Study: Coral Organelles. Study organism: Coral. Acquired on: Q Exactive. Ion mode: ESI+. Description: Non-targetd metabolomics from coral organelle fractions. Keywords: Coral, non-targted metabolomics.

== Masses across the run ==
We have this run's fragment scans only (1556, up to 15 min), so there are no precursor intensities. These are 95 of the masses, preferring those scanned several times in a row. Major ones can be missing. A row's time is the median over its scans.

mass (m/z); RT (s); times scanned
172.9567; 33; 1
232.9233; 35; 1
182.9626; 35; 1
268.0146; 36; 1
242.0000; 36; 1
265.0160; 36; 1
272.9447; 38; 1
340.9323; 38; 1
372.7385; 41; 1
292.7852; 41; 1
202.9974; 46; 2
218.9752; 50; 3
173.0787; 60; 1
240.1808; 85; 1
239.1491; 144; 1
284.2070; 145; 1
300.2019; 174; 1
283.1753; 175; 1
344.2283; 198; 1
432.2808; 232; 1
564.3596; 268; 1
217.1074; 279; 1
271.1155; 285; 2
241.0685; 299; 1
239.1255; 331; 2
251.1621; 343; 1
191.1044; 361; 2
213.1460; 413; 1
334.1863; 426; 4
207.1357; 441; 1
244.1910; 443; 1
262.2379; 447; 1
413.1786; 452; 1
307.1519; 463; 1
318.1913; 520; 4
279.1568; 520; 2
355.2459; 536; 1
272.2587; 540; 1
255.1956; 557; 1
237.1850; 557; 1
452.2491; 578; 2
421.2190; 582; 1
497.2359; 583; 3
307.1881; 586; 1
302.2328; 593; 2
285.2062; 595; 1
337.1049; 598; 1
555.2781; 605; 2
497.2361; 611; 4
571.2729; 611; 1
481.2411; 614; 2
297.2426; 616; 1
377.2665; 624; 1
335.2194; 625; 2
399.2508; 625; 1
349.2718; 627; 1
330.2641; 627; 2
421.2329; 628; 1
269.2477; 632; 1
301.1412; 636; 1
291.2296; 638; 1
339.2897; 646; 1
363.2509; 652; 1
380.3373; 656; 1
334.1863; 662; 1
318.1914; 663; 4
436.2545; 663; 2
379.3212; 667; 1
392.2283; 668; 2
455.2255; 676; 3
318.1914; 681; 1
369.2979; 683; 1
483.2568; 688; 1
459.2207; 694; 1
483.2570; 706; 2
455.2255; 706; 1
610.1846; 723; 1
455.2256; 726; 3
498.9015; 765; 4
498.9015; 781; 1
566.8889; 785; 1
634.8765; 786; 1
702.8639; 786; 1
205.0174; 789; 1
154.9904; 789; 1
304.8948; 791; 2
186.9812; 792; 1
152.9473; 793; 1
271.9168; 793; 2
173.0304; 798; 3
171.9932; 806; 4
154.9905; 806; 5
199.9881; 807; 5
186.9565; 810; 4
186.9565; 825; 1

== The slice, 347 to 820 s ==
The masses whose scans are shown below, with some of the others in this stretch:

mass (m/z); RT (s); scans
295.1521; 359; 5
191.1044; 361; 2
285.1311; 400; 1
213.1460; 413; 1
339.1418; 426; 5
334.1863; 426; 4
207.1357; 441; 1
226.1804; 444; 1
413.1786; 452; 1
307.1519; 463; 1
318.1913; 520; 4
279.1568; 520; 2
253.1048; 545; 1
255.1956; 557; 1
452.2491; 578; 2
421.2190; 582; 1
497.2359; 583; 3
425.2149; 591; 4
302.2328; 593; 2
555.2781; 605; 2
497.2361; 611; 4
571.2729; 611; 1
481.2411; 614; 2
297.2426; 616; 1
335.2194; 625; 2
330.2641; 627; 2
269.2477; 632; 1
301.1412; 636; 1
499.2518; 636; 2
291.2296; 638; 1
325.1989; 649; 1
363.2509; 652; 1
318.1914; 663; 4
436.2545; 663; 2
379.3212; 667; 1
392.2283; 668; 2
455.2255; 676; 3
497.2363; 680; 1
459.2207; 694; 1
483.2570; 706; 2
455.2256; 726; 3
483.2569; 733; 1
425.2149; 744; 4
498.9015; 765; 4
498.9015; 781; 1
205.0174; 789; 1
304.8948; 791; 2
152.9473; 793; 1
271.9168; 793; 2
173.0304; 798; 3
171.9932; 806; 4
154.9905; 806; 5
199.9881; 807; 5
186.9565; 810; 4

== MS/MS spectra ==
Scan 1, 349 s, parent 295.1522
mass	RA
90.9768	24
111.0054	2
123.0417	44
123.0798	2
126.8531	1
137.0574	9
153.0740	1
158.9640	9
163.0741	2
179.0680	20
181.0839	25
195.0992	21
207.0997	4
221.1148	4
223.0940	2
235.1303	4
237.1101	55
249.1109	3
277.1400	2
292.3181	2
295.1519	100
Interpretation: Ion formula probably C14H24NaO5+. Estimated probability 0.58.
Peak formulas, by exact mass: 295.1519 = C14H24NaO5+ precursor; 249.1109 = C12H18NaO4+ (loss of C2H6O); 235.1303 = C12H20NaO3+ (loss of C2H4O2); 223.0940 = C10H16NaO4+ (loss of C4H8O); 221.1148 = C11H18NaO3+ (loss of C3H6O2); 207.0997 = C10H16NaO3+ (loss of C4H8O2)

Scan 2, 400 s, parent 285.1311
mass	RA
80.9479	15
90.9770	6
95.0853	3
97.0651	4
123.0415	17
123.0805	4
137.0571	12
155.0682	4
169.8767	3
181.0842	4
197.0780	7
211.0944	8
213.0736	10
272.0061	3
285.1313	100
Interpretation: Ion formula probably C12H22NaO6+. Estimated probability 0.83.
Peak formulas, by exact mass: 285.1313 = C12H22NaO6+ precursor; 213.0736 = C8H14NaO5+ (loss of C4H8O); 211.0944 = C9H16NaO4+ (loss of C3H6O2); 197.0780 = C8H14NaO4+ (loss of C4H8O2); 155.0682 = C6H12NaO3+; 97.0651 = C6H9O+; 95.0853 = C7H11+

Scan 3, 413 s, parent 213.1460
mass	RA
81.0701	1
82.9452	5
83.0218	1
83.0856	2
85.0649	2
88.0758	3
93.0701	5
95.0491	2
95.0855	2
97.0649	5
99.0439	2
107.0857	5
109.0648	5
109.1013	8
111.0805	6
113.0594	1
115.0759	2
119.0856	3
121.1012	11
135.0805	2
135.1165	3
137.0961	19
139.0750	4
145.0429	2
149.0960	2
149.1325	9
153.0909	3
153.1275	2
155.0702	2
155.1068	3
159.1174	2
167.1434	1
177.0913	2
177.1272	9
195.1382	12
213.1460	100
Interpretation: Fragments with one fitting formula: 155.1068 C9H15O2+, 137.0961 C9H13O+.

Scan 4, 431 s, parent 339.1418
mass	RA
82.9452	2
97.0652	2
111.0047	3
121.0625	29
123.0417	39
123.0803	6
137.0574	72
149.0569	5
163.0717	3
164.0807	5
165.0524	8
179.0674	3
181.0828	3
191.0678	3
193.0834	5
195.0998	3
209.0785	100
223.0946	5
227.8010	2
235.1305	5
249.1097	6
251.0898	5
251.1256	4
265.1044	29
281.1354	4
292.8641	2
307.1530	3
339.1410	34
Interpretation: Likely formula C15H24O7 ([M+Na]+, ion C15H24NaO7+). Estimated probability 0.88.
Peak formulas, by exact mass: 339.1410 = C15H24NaO7+ precursor; 281.1354 = C13H22NaO5+ (loss of C2H2O2); 265.1044 = C12H18NaO5+ (loss of C3H6O2); 251.0898 = C11H16NaO5+ (loss of C4H8O2); 249.1097 = C12H18NaO4+ (loss of C3H6O3); 235.1305 = C12H20NaO3+; 223.0946 = C10H16NaO4+; 209.0785 = C9H14NaO4+; 165.0524 = C7H10NaO3+; 149.0569 = C7H10NaO2+; 121.0625 = C6H10NaO+

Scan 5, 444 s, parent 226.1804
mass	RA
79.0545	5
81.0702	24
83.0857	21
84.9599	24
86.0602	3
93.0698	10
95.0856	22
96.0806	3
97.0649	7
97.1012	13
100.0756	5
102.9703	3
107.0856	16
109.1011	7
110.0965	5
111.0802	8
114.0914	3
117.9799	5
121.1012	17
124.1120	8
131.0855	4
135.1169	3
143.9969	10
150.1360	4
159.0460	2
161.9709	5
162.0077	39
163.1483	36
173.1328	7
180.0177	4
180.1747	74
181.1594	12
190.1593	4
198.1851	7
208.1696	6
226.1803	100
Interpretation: Ion formula probably C13H24NO2+. Estimated probability 0.80.
Peak formulas, by exact mass: 226.1803 = C13H24NO2+ precursor; 208.1696 = C13H22NO+ (loss of H2O); 198.1851 = C12H24NO+ (loss of CO); 190.1593 = C13H20N+ (loss of 2 H2O); 181.1594 = C12H21O+ (loss of CH3NO); 180.1747 = C12H22N+ (loss of CH2O2); 173.1328 = C13H17+ (loss of 2 H2O + NH3); 163.1483 = C12H19+ (loss of CH5NO2); 135.1169 = C10H15+ (loss of C3H9NO2); 131.0855 = C10H11+; 124.1120 = C8H14N+; 121.1012 = C9H13+; 114.0914 = C6H12NO+; 111.0802 = C7H11O+; 110.0965 = C7H12N+; 109.1011 = C8H13+; 107.0856 = C8H11+; 100.0756 = C5H10NO+; 97.1012 = C7H13+; 97.0649 = C6H9O+; 95.0856 = C7H11+; 93.0698 = C7H9+; 83.0857 = C6H11+; 81.0702 = C6H9+; 79.0545 = C6H7+

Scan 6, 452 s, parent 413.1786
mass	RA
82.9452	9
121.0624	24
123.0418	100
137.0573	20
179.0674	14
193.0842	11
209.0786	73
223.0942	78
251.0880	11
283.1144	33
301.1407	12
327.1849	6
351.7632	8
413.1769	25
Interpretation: Ion formula probably C18H30NaO9+. Estimated probability 0.66.
Peak formulas, by exact mass: 413.1769 = C18H30NaO9+ precursor; 283.1144 = C12H20NaO6+; 223.0942 = C10H16NaO4+; 209.0786 = C9H14NaO4+; 121.0624 = C6H10NaO+

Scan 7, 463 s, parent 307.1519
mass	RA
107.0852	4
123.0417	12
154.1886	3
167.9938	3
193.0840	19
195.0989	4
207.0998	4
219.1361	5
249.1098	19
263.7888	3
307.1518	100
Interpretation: Likely formula C15H24O5 ([M+Na]+, ion C15H24NaO5+). Estimated probability 0.89.
Peak formulas, by exact mass: 307.1518 = C15H24NaO5+ precursor; 249.1098 = C12H18NaO4+ (loss of C3H6O); 219.1361 = C12H20NaO2+ (loss of C3H4O3); 207.0998 = C10H16NaO3+; 107.0852 = C8H11+

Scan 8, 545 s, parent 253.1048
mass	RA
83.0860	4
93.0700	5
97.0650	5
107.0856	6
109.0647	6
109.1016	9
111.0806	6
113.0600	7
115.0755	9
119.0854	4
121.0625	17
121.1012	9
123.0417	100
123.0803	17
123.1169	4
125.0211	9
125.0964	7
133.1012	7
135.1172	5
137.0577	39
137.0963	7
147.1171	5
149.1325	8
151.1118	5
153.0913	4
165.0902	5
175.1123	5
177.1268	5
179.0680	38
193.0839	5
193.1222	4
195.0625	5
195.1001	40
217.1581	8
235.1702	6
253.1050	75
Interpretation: Likely formula C11H18O5 ([M+Na]+, ion C11H18NaO5+). Estimated probability 0.82.
Peak formulas, by exact mass: 253.1050 = C11H18NaO5+ precursor; 195.0625 = C8H12NaO4+ (loss of C3H6O); 165.0902 = C10H13O2+; 151.1118 = C10H15O+; 137.0963 = C9H13O+; 135.1172 = C10H15+; 133.1012 = C10H13+; 125.0964 = C8H13O+; 125.0211 = C4H6NaO3+; 121.1012 = C9H13+; 121.0625 = C6H10NaO+; 115.0755 = C6H11O2+; 113.0600 = C6H9O2+; 111.0806 = C7H11O+; 109.1016 = C8H13+; 109.0647 = C7H9O+; 107.0856 = C8H11+; 97.0650 = C6H9O+; 93.0700 = C7H9+; 83.0860 = C6H11+

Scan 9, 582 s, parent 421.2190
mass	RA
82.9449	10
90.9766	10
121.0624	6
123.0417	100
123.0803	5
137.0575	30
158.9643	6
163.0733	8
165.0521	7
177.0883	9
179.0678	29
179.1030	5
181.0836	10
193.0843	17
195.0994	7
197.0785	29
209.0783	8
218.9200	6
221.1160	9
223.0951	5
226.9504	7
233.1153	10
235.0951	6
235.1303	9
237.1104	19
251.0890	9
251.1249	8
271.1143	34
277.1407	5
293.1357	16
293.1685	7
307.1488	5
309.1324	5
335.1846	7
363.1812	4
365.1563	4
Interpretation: Ion formula probably C21H34NaO7+. The call may need more than this one scan. Estimated probability 0.64.
Peak formulas, by exact mass: 365.1563 = C17H26NaO7+ (loss of C4H8); 335.1846 = C19H27O5+; 293.1357 = C14H22NaO5+; 277.1407 = C14H22NaO4+; 251.1249 = C12H20NaO4+; 251.0890 = C11H16NaO5+; 235.1303 = C12H20NaO3+; 235.0951 = C11H16NaO4+; 233.1153 = C12H18NaO3+; 223.0951 = C10H16NaO4+; 209.0783 = C9H14NaO4+; 197.0785 = C8H14NaO4+; 177.0883 = C9H14NaO2+; 165.0521 = C7H10NaO3+; 163.0733 = C8H12NaO2+; 121.0624 = C6H10NaO+

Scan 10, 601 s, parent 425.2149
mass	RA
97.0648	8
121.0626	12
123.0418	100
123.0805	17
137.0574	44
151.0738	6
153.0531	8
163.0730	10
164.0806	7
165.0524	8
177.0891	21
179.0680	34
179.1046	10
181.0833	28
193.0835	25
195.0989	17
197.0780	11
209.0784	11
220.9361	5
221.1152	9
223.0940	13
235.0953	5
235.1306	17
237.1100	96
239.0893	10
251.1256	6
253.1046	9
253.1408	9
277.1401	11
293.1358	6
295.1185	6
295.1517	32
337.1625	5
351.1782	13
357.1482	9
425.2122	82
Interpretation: Fragments with one fitting formula: 97.0648 C6H9O+. Candidate ion formulas, none certain: C20H34NaO8+, score 0.31.

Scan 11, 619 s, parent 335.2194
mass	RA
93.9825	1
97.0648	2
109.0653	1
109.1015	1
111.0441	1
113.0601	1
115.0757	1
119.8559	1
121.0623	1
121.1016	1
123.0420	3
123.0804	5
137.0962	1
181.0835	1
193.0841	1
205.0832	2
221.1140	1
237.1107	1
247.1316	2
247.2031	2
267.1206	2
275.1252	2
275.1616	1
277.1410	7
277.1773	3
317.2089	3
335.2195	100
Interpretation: Likely formula C18H32O4 ([M+Na]+, ion C18H32NaO4+). Estimated probability 0.80.
Peak formulas, by exact mass: 335.2195 = C18H32NaO4+ precursor; 317.2089 = C18H30NaO3+ (loss of H2O); 277.1773 = C15H26NaO3+ (loss of C3H6O); 277.1410 = C14H22NaO4+ (loss of C4H10); 275.1616 = C15H24NaO3+ (loss of C3H8O); 247.2031 = C15H28NaO+ (loss of C3H4O3); 247.1316 = C13H20NaO3+ (loss of C5H12O); 221.1140 = C11H18NaO3+; 205.0832 = C10H14NaO3+; 137.0962 = C9H13O+; 121.1016 = C9H13+; 121.0623 = C6H10NaO+; 115.0757 = C6H11O2+; 113.0601 = C6H9O2+; 111.0441 = C6H7O2+; 109.1015 = C8H13+; 109.0653 = C7H9O+; 97.0648 = C6H9O+

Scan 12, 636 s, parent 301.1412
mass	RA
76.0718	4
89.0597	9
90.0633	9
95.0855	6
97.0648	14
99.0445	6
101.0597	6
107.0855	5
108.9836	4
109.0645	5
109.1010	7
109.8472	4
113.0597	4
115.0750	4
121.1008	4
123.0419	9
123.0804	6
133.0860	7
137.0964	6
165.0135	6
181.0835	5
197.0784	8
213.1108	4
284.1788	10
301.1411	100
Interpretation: Likely formula C16H22O4 ([M+Na]+, ion C16H22NaO4+). A better scan would help confirm this. Estimated probability 0.86.
Peak formulas, by exact mass: 301.1411 = C16H22NaO4+ precursor; 213.1108 = C9H18NaO4+ (loss of C7H4); 197.0784 = C8H14NaO4+; 137.0964 = C9H13O+; 121.1008 = C9H13+; 115.0750 = C6H11O2+; 113.0597 = C6H9O2+; 109.1010 = C8H13+; 109.0645 = C7H9O+; 107.0855 = C8H11+; 101.0597 = C5H9O2+; 99.0445 = C5H7O2+; 97.0648 = C6H9O+; 95.0855 = C7H11+

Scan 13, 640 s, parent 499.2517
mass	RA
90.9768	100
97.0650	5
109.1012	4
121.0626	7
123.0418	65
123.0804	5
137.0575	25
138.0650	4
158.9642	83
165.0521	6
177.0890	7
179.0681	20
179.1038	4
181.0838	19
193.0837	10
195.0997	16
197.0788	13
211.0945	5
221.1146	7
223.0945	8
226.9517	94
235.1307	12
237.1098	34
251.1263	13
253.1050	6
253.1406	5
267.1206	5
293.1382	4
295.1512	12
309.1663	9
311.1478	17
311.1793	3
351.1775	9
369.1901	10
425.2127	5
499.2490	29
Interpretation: Ion formula probably C23H40NaO10+. Much of the strong signal is not assigned to this ion.

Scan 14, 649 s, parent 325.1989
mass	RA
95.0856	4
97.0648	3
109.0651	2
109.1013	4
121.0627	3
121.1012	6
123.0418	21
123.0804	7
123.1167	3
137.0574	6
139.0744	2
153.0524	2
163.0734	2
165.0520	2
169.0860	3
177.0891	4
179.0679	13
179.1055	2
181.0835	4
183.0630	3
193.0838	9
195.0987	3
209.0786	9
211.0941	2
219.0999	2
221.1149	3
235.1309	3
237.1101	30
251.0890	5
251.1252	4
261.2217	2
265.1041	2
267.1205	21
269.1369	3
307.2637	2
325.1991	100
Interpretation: Likely formula C16H30O5 ([M+Na]+, ion C16H30NaO5+). Another ion of the same compound would help confirm this. Estimated probability 0.82.
Peak formulas, by exact mass: 325.1991 = C16H30NaO5+ precursor; 269.1369 = C12H22NaO5+ (loss of C4H8); 267.1205 = C12H20NaO5+ (loss of C4H10); 251.1252 = C12H20NaO4+ (loss of C4H10O); 235.1309 = C12H20NaO3+ (loss of C4H10O2); 221.1149 = C11H18NaO3+; 211.0941 = C9H16NaO4+; 209.0786 = C9H14NaO4+; 183.0630 = C7H12NaO4+; 177.0891 = C9H14NaO2+; 169.0860 = C9H13O3+; 165.0520 = C7H10NaO3+; 163.0734 = C8H12NaO2+; 153.0524 = C6H10NaO3+; 123.1167 = C9H15+; 121.1012 = C9H13+; 121.0627 = C6H10NaO+; 109.1013 = C8H13+; 109.0651 = C7H9O+; 97.0648 = C6H9O+; 95.0856 = C7H11+

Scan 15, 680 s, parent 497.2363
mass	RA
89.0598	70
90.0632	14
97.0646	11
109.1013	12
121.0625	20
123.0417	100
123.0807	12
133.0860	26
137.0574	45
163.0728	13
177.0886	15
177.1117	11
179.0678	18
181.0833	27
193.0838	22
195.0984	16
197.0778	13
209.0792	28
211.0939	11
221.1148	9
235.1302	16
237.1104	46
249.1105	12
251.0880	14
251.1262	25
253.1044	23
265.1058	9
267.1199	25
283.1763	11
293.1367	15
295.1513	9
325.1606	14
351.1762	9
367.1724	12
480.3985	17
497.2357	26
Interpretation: Likely formula C23H38O10 ([M+Na]+, ion C23H38NaO10+). Estimated probability 0.89.
Peak formulas, by exact mass: 497.2357 = C23H38NaO10+ precursor; 367.1724 = C17H28NaO7+; 295.1513 = C14H24NaO5+; 293.1367 = C14H22NaO5+; 283.1763 = C12H27O7+; 267.1199 = C12H20NaO5+; 265.1058 = C12H18NaO5+; 253.1044 = C11H18NaO5+; 251.1262 = C12H20NaO4+; 249.1105 = C12H18NaO4+; 235.1302 = C12H20NaO3+; 221.1148 = C11H18NaO3+; 211.0939 = C9H16NaO4+; 209.0792 = C9H14NaO4+; 197.0778 = C8H14NaO4+; 177.1117 = C8H17O4+; 177.0886 = C9H14NaO2+; 163.0728 = C8H12NaO2+; 133.0860 = C6H13O3+; 121.0625 = C6H10NaO+; 109.1013 = C8H13+; 97.0646 = C6H9O+; 89.0598 = C4H9O2+

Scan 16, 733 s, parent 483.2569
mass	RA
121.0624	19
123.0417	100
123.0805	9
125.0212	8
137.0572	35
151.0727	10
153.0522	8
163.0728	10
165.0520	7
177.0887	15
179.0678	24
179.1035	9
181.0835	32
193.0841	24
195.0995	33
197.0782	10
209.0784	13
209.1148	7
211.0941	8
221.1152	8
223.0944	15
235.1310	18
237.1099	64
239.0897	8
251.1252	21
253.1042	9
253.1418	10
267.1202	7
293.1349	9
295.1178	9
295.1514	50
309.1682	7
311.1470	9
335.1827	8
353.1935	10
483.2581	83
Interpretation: Candidate ion formulas, none certain: C23H40NaO9+, score 0.30.

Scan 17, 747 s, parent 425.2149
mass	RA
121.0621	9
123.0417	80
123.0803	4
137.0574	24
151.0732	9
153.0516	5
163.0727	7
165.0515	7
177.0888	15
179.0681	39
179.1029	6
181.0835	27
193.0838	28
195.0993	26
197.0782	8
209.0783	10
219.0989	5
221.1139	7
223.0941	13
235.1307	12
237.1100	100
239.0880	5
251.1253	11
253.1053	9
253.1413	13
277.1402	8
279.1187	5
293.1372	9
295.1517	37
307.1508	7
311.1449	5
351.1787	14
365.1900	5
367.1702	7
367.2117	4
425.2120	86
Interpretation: Candidate ion formulas, none certain: C20H34NaO8+, score 0.28.

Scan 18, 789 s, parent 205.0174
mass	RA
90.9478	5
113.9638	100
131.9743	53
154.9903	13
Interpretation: Likely inorganic or metal-containing ion. Estimated probability 0.80.

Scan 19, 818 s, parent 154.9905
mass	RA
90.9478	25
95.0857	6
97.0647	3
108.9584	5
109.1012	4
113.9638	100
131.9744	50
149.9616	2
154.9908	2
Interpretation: Reads as iron adduct ion (FeC4H7N2O+). Estimated probability 0.92.

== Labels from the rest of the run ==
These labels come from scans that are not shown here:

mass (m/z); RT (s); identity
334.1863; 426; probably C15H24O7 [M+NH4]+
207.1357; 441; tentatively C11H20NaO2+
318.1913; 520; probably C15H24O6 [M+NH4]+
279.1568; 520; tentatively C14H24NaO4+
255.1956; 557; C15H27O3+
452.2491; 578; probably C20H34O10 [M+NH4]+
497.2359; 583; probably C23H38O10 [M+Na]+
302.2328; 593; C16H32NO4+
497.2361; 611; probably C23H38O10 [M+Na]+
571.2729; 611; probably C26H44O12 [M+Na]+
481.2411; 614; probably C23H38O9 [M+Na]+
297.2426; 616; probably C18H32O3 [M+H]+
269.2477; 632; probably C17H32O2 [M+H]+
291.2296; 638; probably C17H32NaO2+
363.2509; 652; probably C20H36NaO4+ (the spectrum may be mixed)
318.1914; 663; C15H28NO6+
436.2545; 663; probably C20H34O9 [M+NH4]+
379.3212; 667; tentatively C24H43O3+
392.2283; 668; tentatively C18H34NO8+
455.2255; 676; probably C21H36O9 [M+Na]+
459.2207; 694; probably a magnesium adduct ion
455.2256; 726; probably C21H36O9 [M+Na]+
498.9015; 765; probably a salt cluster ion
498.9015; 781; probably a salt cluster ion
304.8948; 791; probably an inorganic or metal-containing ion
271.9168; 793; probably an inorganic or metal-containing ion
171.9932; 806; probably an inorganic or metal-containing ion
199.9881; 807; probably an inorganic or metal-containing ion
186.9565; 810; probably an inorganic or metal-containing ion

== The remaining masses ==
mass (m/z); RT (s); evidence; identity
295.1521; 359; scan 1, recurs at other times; tentatively C14H24NaO5+ (perhaps background, or a peak's tail)
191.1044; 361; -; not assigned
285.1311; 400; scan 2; tentatively C12H22NaO6+
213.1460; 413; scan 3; not assigned
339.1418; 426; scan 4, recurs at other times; probably C15H24O7 [M+Na]+ (perhaps background, or a peak's tail)
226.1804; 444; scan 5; tentatively C13H24NO2+
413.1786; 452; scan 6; tentatively C18H30NaO9+
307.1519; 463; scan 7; probably C15H24O5 [M+Na]+
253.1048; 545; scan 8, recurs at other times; probably C11H18O5 [M+Na]+ (perhaps background, or a peak's tail)
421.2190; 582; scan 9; tentatively C21H34NaO7+
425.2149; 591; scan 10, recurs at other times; not assigned (perhaps background, or a peak's tail)
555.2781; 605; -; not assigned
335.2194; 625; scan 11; probably C18H32O4 [M+Na]+
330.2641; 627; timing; probably [M+NH4]+ of the molecule that gives 335.2194 (C18H32O4)
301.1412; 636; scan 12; probably C16H22O4 [M+Na]+
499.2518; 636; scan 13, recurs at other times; tentatively C23H40NaO10+ (the spectrum may be mixed) (perhaps background, or a peak's tail)
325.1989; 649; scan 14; probably C16H30O5 [M+Na]+
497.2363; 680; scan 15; probably C23H38O10 [M+Na]+
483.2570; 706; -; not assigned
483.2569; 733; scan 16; not assigned
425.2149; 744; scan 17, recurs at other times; not assigned (perhaps background, or a peak's tail)
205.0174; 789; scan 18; probably an inorganic or metal-containing ion
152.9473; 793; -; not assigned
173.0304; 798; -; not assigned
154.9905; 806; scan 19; probably an iron adduct ion

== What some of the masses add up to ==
- At 625 s, 2 masses probably come from one molecule, C18H32O4: 335.2194 [M+Na]+ and 330.2641 [M+NH4]+.